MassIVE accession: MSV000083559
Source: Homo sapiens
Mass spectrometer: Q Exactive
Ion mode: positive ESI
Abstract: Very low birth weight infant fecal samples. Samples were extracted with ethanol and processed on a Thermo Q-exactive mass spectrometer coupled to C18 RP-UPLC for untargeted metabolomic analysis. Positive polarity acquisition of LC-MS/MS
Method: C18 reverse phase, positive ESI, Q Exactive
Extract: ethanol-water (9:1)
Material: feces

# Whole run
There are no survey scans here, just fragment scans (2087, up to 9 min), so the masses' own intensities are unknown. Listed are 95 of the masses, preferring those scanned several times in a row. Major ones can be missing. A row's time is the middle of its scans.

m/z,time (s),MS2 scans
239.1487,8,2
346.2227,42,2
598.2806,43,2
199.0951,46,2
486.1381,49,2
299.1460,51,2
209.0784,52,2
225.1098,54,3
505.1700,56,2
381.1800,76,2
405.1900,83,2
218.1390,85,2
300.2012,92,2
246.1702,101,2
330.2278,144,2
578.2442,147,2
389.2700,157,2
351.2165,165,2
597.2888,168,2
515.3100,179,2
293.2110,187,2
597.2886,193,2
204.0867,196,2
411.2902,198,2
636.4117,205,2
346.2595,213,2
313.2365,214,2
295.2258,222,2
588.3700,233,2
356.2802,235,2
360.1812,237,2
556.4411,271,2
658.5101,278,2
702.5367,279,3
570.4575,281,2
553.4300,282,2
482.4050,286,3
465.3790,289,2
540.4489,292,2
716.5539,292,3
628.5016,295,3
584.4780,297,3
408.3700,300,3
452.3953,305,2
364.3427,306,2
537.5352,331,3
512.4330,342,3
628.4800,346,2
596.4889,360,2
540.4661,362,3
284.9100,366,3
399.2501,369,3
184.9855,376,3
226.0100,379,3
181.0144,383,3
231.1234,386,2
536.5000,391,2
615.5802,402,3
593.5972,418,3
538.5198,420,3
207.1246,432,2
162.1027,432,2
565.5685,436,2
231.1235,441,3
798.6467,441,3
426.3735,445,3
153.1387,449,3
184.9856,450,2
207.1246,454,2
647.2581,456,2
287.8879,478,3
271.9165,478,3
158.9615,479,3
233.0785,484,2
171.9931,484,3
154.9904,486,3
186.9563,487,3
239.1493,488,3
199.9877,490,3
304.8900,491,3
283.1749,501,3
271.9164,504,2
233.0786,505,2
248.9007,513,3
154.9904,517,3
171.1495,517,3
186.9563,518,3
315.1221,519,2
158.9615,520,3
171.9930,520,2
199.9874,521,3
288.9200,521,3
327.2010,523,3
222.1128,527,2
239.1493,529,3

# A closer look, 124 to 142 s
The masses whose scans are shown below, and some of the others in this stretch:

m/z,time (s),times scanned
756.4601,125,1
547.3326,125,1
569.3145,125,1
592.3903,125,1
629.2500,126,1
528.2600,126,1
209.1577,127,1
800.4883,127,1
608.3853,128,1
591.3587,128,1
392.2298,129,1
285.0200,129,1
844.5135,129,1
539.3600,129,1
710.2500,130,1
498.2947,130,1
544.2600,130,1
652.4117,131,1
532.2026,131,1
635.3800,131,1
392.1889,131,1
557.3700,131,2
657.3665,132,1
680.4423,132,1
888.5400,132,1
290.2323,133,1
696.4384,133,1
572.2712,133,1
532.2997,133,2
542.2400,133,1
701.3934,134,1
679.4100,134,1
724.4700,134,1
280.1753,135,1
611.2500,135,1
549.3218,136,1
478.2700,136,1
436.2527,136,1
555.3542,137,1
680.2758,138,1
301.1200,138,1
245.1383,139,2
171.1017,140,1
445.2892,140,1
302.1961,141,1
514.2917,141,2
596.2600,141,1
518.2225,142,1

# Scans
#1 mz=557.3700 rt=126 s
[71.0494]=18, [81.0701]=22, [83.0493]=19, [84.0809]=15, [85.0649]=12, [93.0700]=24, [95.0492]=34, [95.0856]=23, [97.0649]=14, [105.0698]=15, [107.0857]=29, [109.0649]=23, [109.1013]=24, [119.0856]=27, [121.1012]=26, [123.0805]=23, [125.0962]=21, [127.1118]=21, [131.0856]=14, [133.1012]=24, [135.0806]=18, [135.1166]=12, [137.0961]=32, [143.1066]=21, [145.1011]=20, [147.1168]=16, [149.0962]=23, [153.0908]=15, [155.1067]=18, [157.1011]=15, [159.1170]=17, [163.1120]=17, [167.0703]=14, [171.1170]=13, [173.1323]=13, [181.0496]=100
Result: By mass alone: 173.1323 C13H17+, 171.1170 C13H15+, 163.1120 C11H15O+, 159.1170 C12H15+, 157.1011 C12H13+, 147.1168 C11H15+, 145.1011 C11H13+, 135.1166 C10H15+, 133.1012 C10H13+, 131.0856 C10H11+, 119.0856 C9H11+, 109.1013 C8H13+, 107.0857 C8H11+, 105.0698 C8H9+, 95.0856 C7H11+, 93.0700 C7H9+, 84.0809 C5H10N+, 83.0493 C5H7O+, 81.0701 C6H9+, 71.0494 C4H7O+. Often a marker: 84.0809 (lysine or pipecolate immonium); isomers are possible.

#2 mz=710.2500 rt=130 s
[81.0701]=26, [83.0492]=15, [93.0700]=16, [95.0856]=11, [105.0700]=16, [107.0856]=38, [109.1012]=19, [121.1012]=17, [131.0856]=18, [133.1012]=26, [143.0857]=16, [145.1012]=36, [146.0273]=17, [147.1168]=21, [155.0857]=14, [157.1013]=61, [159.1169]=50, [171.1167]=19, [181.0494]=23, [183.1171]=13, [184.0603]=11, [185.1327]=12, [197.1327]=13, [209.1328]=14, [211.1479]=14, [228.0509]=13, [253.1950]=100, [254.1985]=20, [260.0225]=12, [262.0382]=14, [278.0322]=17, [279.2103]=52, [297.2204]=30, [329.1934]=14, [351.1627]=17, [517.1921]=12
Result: The ion is best explained as C21H48N3O21S+.
Fragment ions: 81.0701 C6H9+ | 83.0492 C5H7O+ | 93.0700 C7H9+ | 95.0856 C7H11+ | 105.0700 C8H9+ | 107.0856 C8H11+ | 109.1012 C8H13+ | 131.0856 C10H11+ | 133.1012 C10H13+ | 143.0857 C11H11+ | 145.1012 C11H13+ | 146.0273 C5H8NO2S+ | 147.1168 C11H15+ | 155.0857 C12H11+ | 157.1013 C12H13+ | 159.1169 C12H15+ | 171.1167 C13H15+ | 181.0494 C9H9O4+ | 183.1171 C14H15+ | 184.0603 C8H10NO4+ | 185.1327 C14H17+ | 197.1327 C15H17+ | 211.1479 C16H19+ | 228.0509 C9H10NO6+ | 253.1950 C19H25+ | 260.0225 C9H10NO6S+ | 262.0382 C9H12NO6S+ | 278.0322 C9H12NO7S+ | 351.1627 C19H27O4S+ | 517.1921 C20H37O13S+

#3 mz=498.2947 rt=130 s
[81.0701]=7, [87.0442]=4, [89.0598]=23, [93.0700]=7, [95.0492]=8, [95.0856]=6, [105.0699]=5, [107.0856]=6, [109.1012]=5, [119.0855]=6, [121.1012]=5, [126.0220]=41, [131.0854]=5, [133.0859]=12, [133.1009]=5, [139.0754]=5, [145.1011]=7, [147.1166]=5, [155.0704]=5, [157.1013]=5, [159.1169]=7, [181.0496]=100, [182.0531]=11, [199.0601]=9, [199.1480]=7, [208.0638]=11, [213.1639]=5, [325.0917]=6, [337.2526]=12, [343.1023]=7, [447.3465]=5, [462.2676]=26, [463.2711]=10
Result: By mass alone: 159.1169 C12H15+, 145.1011 C11H13+, 133.1009 C10H13+, 119.0855 C9H11+, 107.0856 C8H11+, 105.0699 C8H9+, 95.0856 C7H11+, 93.0700 C7H9+, 89.0598 C4H9O2+, 81.0701 C6H9+. Often a marker: 89.0598 (polyethylene glycol unit); isomers are possible.

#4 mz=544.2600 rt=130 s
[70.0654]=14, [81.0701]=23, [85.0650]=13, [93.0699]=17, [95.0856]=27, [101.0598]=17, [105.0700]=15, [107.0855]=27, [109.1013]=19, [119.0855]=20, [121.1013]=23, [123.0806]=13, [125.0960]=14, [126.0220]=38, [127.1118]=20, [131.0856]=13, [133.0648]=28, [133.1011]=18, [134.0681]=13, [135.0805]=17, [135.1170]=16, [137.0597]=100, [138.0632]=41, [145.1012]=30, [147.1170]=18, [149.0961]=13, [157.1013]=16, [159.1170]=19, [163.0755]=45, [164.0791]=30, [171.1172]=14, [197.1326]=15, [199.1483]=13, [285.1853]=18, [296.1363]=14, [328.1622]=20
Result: By mass alone: 171.1172 C13H15+, 159.1170 C12H15+, 157.1013 C12H13+, 147.1170 C11H15+, 145.1012 C11H13+, 135.1170 C10H15+, 133.1011 C10H13+, 131.0856 C10H11+, 119.0855 C9H11+, 109.1013 C8H13+, 107.0855 C8H11+, 105.0700 C8H9+, 95.0856 C7H11+, 93.0699 C7H9+, 81.0701 C6H9+, 70.0654 C4H8N+.

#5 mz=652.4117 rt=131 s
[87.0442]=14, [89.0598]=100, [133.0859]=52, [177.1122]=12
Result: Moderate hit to HO-PEG14-OH, OCCOCCOCCOCCOCCOCCOCCOCCOCCOCCOCCOCCOCCOCCO; C28H58O15 as [M+NH4]+. The formula is firmer than the structure.
Fragment ions: 87.0442 C4H7O2+ | 89.0598 C4H9O2+ | 133.0859 C6H13O3+ | 177.1122 C8H17O4+

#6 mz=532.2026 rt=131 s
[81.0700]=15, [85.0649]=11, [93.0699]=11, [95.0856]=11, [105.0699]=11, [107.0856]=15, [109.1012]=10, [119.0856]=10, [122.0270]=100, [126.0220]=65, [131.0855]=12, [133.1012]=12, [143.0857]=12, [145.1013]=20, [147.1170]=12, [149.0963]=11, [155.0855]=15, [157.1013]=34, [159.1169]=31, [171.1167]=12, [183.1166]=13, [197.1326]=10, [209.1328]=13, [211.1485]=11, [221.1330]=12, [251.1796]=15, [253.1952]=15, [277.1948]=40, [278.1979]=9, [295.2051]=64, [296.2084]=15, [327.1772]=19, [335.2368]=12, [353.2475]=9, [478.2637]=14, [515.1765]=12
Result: Best ion formula, uncertain: C23H34NO13+. This ion alone may not settle the call. Estimated probability 0.54.
Fragment ions: 81.0700 C6H9+ | 85.0649 C5H9O+ | 93.0699 C7H9+ | 95.0856 C7H11+ | 105.0699 C8H9+ | 107.0856 C8H11+ | 109.1012 C8H13+ | 119.0856 C9H11+ | 131.0855 C10H11+ | 133.1012 C10H13+ | 143.0857 C11H11+ | 145.1013 C11H13+ | 147.1170 C11H15+ | 149.0963 C10H13O+ | 155.0855 C12H11+ | 157.1013 C12H13+ | 159.1169 C12H15+ | 171.1167 C13H15+ | 183.1166 C14H15+ | 197.1326 C15H17+ | 209.1328 C16H17+ | 211.1485 C16H19+ | 221.1330 C17H17+ | 251.1796 C19H23+ | 253.1952 C19H25+ | 277.1948 C21H25+ | 295.2051 C21H27O+ | 515.1765 C23H31O13+ (loss of NH3)

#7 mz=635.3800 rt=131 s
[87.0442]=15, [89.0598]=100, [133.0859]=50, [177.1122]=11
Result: Likely HO-PEG14-OH, OCCOCCOCCOCCOCCOCCOCCOCCOCCOCCOCCOCCOCCOCCO (C28H58O15, [M+H]+). Estimated probability 0.83.
Chance of each structure for C28H58O15 [M+H]+: 83% HO-PEG14-OH, OCCOCCOCCOCCOCCOCCOCCOCCOCCOCCOCCOCCOCCOCCO | 17% not listed
Fragment ions: 87.0442 C4H7O2+ | 89.0598 C4H9O2+ (piece *CCOCCO) | 133.0859 C6H13O3+ (piece *CCOCCOCCO) | 177.1122 C8H17O4+ (piece *CCOCCOCCOCCO)

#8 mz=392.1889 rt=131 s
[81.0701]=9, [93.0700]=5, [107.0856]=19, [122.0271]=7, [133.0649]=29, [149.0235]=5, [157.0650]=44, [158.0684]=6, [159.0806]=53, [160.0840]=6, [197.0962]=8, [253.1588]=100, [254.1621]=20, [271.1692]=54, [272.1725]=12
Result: The ion is C21H30NO4S+. Estimated probability 0.96.
Fragment ions: 81.0701 C6H9+ | 93.0700 C7H9+ | 107.0856 C8H11+ | 122.0271 C3H8NO2S+ | 133.0649 C9H9O+ | 149.0235 C8H5O3+ | 157.0650 C11H9O+ | 159.0806 C11H11O+ | 197.0962 C14H13O+ | 253.1588 C18H21O+ | 271.1692 C18H23O2+

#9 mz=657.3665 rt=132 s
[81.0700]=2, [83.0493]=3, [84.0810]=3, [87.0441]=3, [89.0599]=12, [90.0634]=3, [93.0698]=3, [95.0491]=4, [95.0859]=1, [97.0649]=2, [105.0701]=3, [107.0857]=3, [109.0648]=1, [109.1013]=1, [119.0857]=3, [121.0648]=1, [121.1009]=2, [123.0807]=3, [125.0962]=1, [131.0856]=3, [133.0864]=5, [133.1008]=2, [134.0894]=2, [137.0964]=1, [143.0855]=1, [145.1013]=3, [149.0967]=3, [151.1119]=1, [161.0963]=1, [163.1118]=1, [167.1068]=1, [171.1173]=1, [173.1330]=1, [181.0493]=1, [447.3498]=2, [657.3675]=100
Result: Appears at about the same time as scan 7, and together they fit one molecule, C28H58O15, as [M+H]+ there and [M+Na]+ here. Going by this scan only: By mass alone: 173.1330 C13H17+, 171.1173 C13H15+, 149.0967 C10H13O+, 145.1013 C11H13+, 143.0855 C11H11+, 137.0964 C9H13O+, 133.1008 C10H13+, 133.0864 C6H13O3+, 131.0856 C10H11+, 123.0807 C8H11O+, 119.0857 C9H11+, 109.1013 C8H13+, 107.0857 C8H11+, 105.0701 C8H9+, 95.0859 C7H11+, 93.0698 C7H9+, 89.0599 C4H9O2+, 87.0441 C4H7O2+, 84.0810 C5H10N+, 81.0700 C6H9+. Often a marker: 133.0864 (polyethylene glycol unit), 89.0599 (polyethylene glycol unit), 84.0810 (lysine or pipecolate immonium); isomers are possible.

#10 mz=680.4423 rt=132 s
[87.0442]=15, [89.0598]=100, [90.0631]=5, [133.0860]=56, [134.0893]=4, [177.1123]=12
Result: Likely formula C30H62O15 ([M+NH4]+, ion C30H66NO15+). Estimated probability 0.87. Class: Organooxygen compounds.
Chance of each structure for C30H62O15 [M+NH4]+: 43% CCOCCOCCOCCOCCOCCOCCOCCOCCOCCOCCOCCOCCOCCOCCO | 17% OCCOCCOCCOCCOCCOCCOCCCCOCCOCCOCCOCCOCCOCCOCCO | 40% not listed
Fragment ions: 87.0442 C4H7O2+ | 89.0598 C4H9O2+ | 133.0860 C6H13O3+ | 177.1123 C8H17O4+

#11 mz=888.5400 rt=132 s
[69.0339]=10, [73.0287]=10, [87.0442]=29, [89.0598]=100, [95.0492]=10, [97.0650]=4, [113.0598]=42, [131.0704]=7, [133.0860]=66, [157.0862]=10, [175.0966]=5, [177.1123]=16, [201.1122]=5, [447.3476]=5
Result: By mass alone: 157.0862 C8H13O3+, 89.0598 C4H9O2+, 87.0442 C4H7O2+, 73.0287 C3H5O2+, 69.0339 C4H5O+. Often a marker: 89.0598 (polyethylene glycol unit); isomers are possible.

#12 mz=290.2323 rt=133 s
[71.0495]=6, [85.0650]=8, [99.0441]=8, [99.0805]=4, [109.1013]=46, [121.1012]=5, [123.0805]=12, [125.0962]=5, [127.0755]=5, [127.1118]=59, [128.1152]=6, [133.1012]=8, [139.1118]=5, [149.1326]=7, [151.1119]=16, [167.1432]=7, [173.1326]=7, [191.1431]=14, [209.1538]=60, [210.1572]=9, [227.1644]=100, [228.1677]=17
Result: Likely formula C15H28O4 ([M+NH4]+, ion C15H32NO4+). Estimated probability 0.85.
Fragment ions: 71.0495 C4H7O+ | 85.0650 C5H9O+ | 99.0441 C5H7O2+ | 99.0805 C6H11O+ | 109.1013 C8H13+ | 123.0805 C8H11O+ | 125.0962 C8H13O+ | 127.0755 C7H11O2+ | 127.1118 C8H15O+ | 133.1012 C10H13+ | 139.1118 C9H15O+ | 149.1326 C11H17+ | 151.1119 C10H15O+ | 173.1326 C13H17+ | 191.1431 C13H19O+ | 209.1538 C13H21O2+ | 227.1644 C13H23O3+

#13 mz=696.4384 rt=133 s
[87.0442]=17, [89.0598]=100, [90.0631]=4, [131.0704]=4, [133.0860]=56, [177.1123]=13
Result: Likely HO-PEG15-OH, OCCOCCOCCOCCOCCOCCOCCOCCOCCOCCOCCOCCOCCOCCOCCO (C30H62O16, [M+NH4]+). Estimated probability 0.89. Class: Organooxygen compounds.
Chance of each structure for C30H62O16 [M+NH4]+: 89% HO-PEG15-OH, OCCOCCOCCOCCOCCOCCOCCOCCOCCOCCOCCOCCOCCOCCOCCO | 11% not listed
Fragment ions: 87.0442 C4H7O2+ | 89.0598 C4H9O2+ (piece *CCOCCO) | 131.0704 C6H11O3+ | 133.0860 C6H13O3+ (piece *CCOCCOCCO) | 177.1123 C8H17O4+ (piece *CCOCCOCCOCCO)

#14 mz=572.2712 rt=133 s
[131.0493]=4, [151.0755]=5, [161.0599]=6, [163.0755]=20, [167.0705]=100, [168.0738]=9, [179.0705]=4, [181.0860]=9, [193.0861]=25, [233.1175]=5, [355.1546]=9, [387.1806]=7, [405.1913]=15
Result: Tentatively Ssioriside, COc1cc(CC(CO)C(COC2OCC(O)C(O)C2O)Cc2cc(OC)c(O)c(OC)c2)cc(OC)c1O or a related isomer (C27H38O12, [M+NH4]+). Estimated probability 0.69.
Fragment ions: 131.0493 C9H7O+ | 151.0755 C9H11O2+ | 161.0599 C10H9O2+ | 163.0755 C10H11O2+ | 167.0705 C9H11O3+ | 179.0705 C10H11O3+ | 181.0860 C10H13O3+ | 193.0861 C11H13O3+ | 233.1175 C14H17O3+ | 405.1913 C22H29O7+

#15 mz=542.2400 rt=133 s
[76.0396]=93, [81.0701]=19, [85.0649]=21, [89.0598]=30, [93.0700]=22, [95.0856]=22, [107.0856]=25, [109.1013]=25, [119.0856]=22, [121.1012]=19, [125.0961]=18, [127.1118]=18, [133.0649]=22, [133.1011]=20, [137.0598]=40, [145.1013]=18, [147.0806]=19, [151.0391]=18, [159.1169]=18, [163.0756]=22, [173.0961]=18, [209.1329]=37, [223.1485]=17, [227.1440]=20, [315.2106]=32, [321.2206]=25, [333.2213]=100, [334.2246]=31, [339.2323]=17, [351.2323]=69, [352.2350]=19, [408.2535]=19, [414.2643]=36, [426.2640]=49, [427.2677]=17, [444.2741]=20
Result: By mass alone: 159.1169 C12H15+, 145.1013 C11H13+, 133.1011 C10H13+, 119.0856 C9H11+, 109.1013 C8H13+, 107.0856 C8H11+, 95.0856 C7H11+, 93.0700 C7H9+, 89.0598 C4H9O2+, 81.0701 C6H9+, 76.0396 C2H6NO2+. Often a marker: 89.0598 (polyethylene glycol unit); isomers are possible. Formula candidates: C29H36NO9+, score 0.38; C26H40NO9S+, score 0.25.

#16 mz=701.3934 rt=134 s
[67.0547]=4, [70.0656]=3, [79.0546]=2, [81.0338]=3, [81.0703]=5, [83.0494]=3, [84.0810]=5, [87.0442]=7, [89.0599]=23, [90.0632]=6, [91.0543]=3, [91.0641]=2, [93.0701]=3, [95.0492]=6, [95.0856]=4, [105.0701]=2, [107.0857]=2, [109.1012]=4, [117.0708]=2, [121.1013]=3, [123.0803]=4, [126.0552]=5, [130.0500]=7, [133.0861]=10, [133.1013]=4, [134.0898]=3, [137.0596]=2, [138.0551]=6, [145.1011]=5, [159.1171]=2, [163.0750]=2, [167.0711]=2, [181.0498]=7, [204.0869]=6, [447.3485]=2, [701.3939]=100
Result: Appears at about the same time as scan 13, and together they fit one molecule, C30H62O16, as [M+NH4]+ there and [M+Na]+ here. Without that clue: By mass alone: 167.0711 C9H11O3+, 159.1171 C12H15+, 145.1011 C11H13+, 133.1013 C10H13+, 130.0500 C5H8NO3+, 117.0708 C9H9+, 109.1012 C8H13+, 107.0857 C8H11+, 105.0701 C8H9+, 95.0856 C7H11+, 93.0701 C7H9+, 91.0543 C7H7+, 89.0599 C4H9O2+, 87.0442 C4H7O2+, 84.0810 C5H10N+, 83.0494 C5H7O+, 81.0703 C6H9+, 81.0338 C5H5O+, 79.0546 C6H7+, 70.0656 C4H8N+, 67.0547 C5H7+. Often a marker: 89.0599 (polyethylene glycol unit), 84.0810 (lysine or pipecolate immonium); isomers are possible.

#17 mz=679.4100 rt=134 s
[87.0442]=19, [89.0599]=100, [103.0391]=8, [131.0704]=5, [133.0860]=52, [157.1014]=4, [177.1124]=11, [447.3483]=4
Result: Comes out with scan 13, and the two masses fit one molecule, C30H62O16, as [M+NH4]+ there and [M+H]+ here. Likely HO-PEG15-OH, OCCOCCOCCOCCOCCOCCOCCOCCOCCOCCOCCOCCOCCOCCOCCO (C30H62O16, [M+H]+). Estimated probability 0.83.
Chance of each structure for C30H62O16 [M+H]+: 83% HO-PEG15-OH, OCCOCCOCCOCCOCCOCCOCCOCCOCCOCCOCCOCCOCCOCCOCCO | 17% not listed
Fragment ions: 87.0442 C4H7O2+ | 89.0599 C4H9O2+ (piece *CCOCCO) | 103.0391 C4H7O3+ | 131.0704 C6H11O3+ | 133.0860 C6H13O3+ (piece *CCOCCOCCO) | 157.1014 C12H13+ | 177.1124 C8H17O4+ (piece *CCOCCOCCOCCO)

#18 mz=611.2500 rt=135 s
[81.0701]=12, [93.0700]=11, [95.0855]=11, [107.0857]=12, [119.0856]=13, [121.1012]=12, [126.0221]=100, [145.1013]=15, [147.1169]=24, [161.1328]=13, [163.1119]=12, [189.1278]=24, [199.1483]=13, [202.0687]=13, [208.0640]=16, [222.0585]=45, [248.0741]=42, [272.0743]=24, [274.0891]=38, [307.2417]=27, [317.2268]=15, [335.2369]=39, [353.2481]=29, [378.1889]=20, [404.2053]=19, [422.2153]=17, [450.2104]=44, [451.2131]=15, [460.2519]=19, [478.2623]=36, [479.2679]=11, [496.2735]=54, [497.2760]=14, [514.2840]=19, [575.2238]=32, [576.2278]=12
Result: By mass alone: 161.1328 C12H17+, 147.1169 C11H15+, 145.1013 C11H13+, 119.0856 C9H11+, 107.0857 C8H11+, 95.0855 C7H11+, 93.0700 C7H9+, 81.0701 C6H9+.

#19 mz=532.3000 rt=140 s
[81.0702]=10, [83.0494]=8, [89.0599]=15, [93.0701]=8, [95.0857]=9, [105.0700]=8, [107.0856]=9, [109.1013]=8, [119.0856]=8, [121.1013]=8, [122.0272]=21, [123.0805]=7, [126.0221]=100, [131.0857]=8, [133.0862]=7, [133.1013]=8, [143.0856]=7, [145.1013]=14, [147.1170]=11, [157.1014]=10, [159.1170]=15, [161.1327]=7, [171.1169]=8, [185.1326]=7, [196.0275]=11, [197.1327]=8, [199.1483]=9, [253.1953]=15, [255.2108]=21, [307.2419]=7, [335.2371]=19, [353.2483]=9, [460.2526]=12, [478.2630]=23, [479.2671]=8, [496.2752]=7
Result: By mass alone: 171.1169 C13H15+, 161.1327 C12H17+, 159.1170 C12H15+, 157.1014 C12H13+, 147.1170 C11H15+, 145.1013 C11H13+, 143.0856 C11H11+, 133.1013 C10H13+, 133.0862 C6H13O3+, 131.0857 C10H11+, 119.0856 C9H11+, 109.1013 C8H13+, 107.0856 C8H11+, 105.0700 C8H9+, 95.0857 C7H11+, 93.0701 C7H9+, 89.0599 C4H9O2+, 83.0494 C5H7O+, 81.0702 C6H9+.

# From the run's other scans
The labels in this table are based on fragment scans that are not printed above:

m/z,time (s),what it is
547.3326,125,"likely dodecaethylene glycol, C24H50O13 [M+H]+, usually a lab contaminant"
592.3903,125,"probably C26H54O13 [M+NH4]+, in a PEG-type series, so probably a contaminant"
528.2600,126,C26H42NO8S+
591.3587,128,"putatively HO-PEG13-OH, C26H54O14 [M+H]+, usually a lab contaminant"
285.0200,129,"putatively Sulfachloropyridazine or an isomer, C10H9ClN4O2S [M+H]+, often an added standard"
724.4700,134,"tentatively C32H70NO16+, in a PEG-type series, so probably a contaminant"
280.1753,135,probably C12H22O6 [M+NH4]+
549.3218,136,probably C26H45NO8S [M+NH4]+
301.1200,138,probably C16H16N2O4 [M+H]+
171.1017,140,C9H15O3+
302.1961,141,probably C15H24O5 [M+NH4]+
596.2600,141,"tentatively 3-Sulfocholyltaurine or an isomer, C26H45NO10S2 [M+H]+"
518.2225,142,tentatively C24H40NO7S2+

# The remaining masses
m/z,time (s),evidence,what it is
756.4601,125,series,"likely an ethoxylated polymer, one of a series with steps of C2H4O"
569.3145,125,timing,"probably [M+Na]+ of the molecule that gives 547.3326 (likely dodecaethylene glycol), usually a lab contaminant"
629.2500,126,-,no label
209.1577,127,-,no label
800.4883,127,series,"likely an ethoxylated polymer, one of a series with steps of C2H4O"
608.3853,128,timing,"probably [M+NH4]+ of the molecule that gives 591.3587 (putatively HO-PEG13-OH), usually a lab contaminant"
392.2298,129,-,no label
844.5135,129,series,"likely an ethoxylated polymer, one of a series with steps of C2H4O"
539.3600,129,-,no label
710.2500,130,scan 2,C21H48N3O21S+
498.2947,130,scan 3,no label
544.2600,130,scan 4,no label
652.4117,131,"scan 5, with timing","probably [M+NH4]+ of the molecule that gives 635.3800 (likely HO-PEG14-OH), usually a lab contaminant"
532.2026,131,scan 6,tentatively C23H34NO13+
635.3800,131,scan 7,"likely HO-PEG14-OH, C28H58O15 [M+H]+, usually a lab contaminant"
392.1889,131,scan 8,C21H30NO4S+
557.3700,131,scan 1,no label
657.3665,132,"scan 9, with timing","probably [M+Na]+ of the molecule that gives 635.3800 (likely HO-PEG14-OH), usually a lab contaminant"
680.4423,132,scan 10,"probably C30H62O15 [M+NH4]+, in a PEG-type series, so probably a contaminant"
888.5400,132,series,"likely an ethoxylated polymer, one of a series with steps of C2H4O"
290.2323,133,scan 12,probably C15H28O4 [M+NH4]+
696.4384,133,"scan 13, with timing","probably [M+NH4]+ of the molecule that gives 679.4100 (likely HO-PEG15-OH), usually a lab contaminant"
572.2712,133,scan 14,"tentatively Ssioriside or an isomer, C27H38O12 [M+NH4]+"
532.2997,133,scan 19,no label
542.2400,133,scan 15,no label
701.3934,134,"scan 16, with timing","probably [M+Na]+ of the molecule that gives 679.4100 (likely HO-PEG15-OH), usually a lab contaminant"
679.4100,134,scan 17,"likely HO-PEG15-OH, C30H62O16 [M+H]+, usually a lab contaminant"
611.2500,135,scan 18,no label
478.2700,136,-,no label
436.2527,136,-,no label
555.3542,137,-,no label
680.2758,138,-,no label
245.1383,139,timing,probably [M+H-H2O]+ of the molecule that gives 280.1753 (C12H22O6)
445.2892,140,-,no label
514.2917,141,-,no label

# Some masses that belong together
- At 125 s, 2 masses probably come from one molecule, likely dodecaethylene glycol (C24H50O13), usually a lab contaminant: 547.3326 [M+H]+ and 569.3145 [M+Na]+.
- At 128 s, 2 masses probably come from one molecule, putatively HO-PEG13-OH (C26H54O14), usually a lab contaminant: 591.3587 [M+H]+ and 608.3853 [M+NH4]+.
- At 131 s, 3 masses probably come from one molecule, likely HO-PEG14-OH (C28H58O15), usually a lab contaminant: 635.3800 [M+H]+, 657.3665 [M+Na]+ and 652.4117 [M+NH4]+.
- At 134 s, 3 masses probably come from one molecule, likely HO-PEG15-OH (C30H62O16), usually a lab contaminant: 679.4100 [M+H]+, 701.3934 [M+Na]+ and 696.4384 [M+NH4]+.
- At 135 s, 2 masses probably come from one molecule, C12H22O6: 280.1753 [M+NH4]+ and 245.1383 [M+H-H2O]+.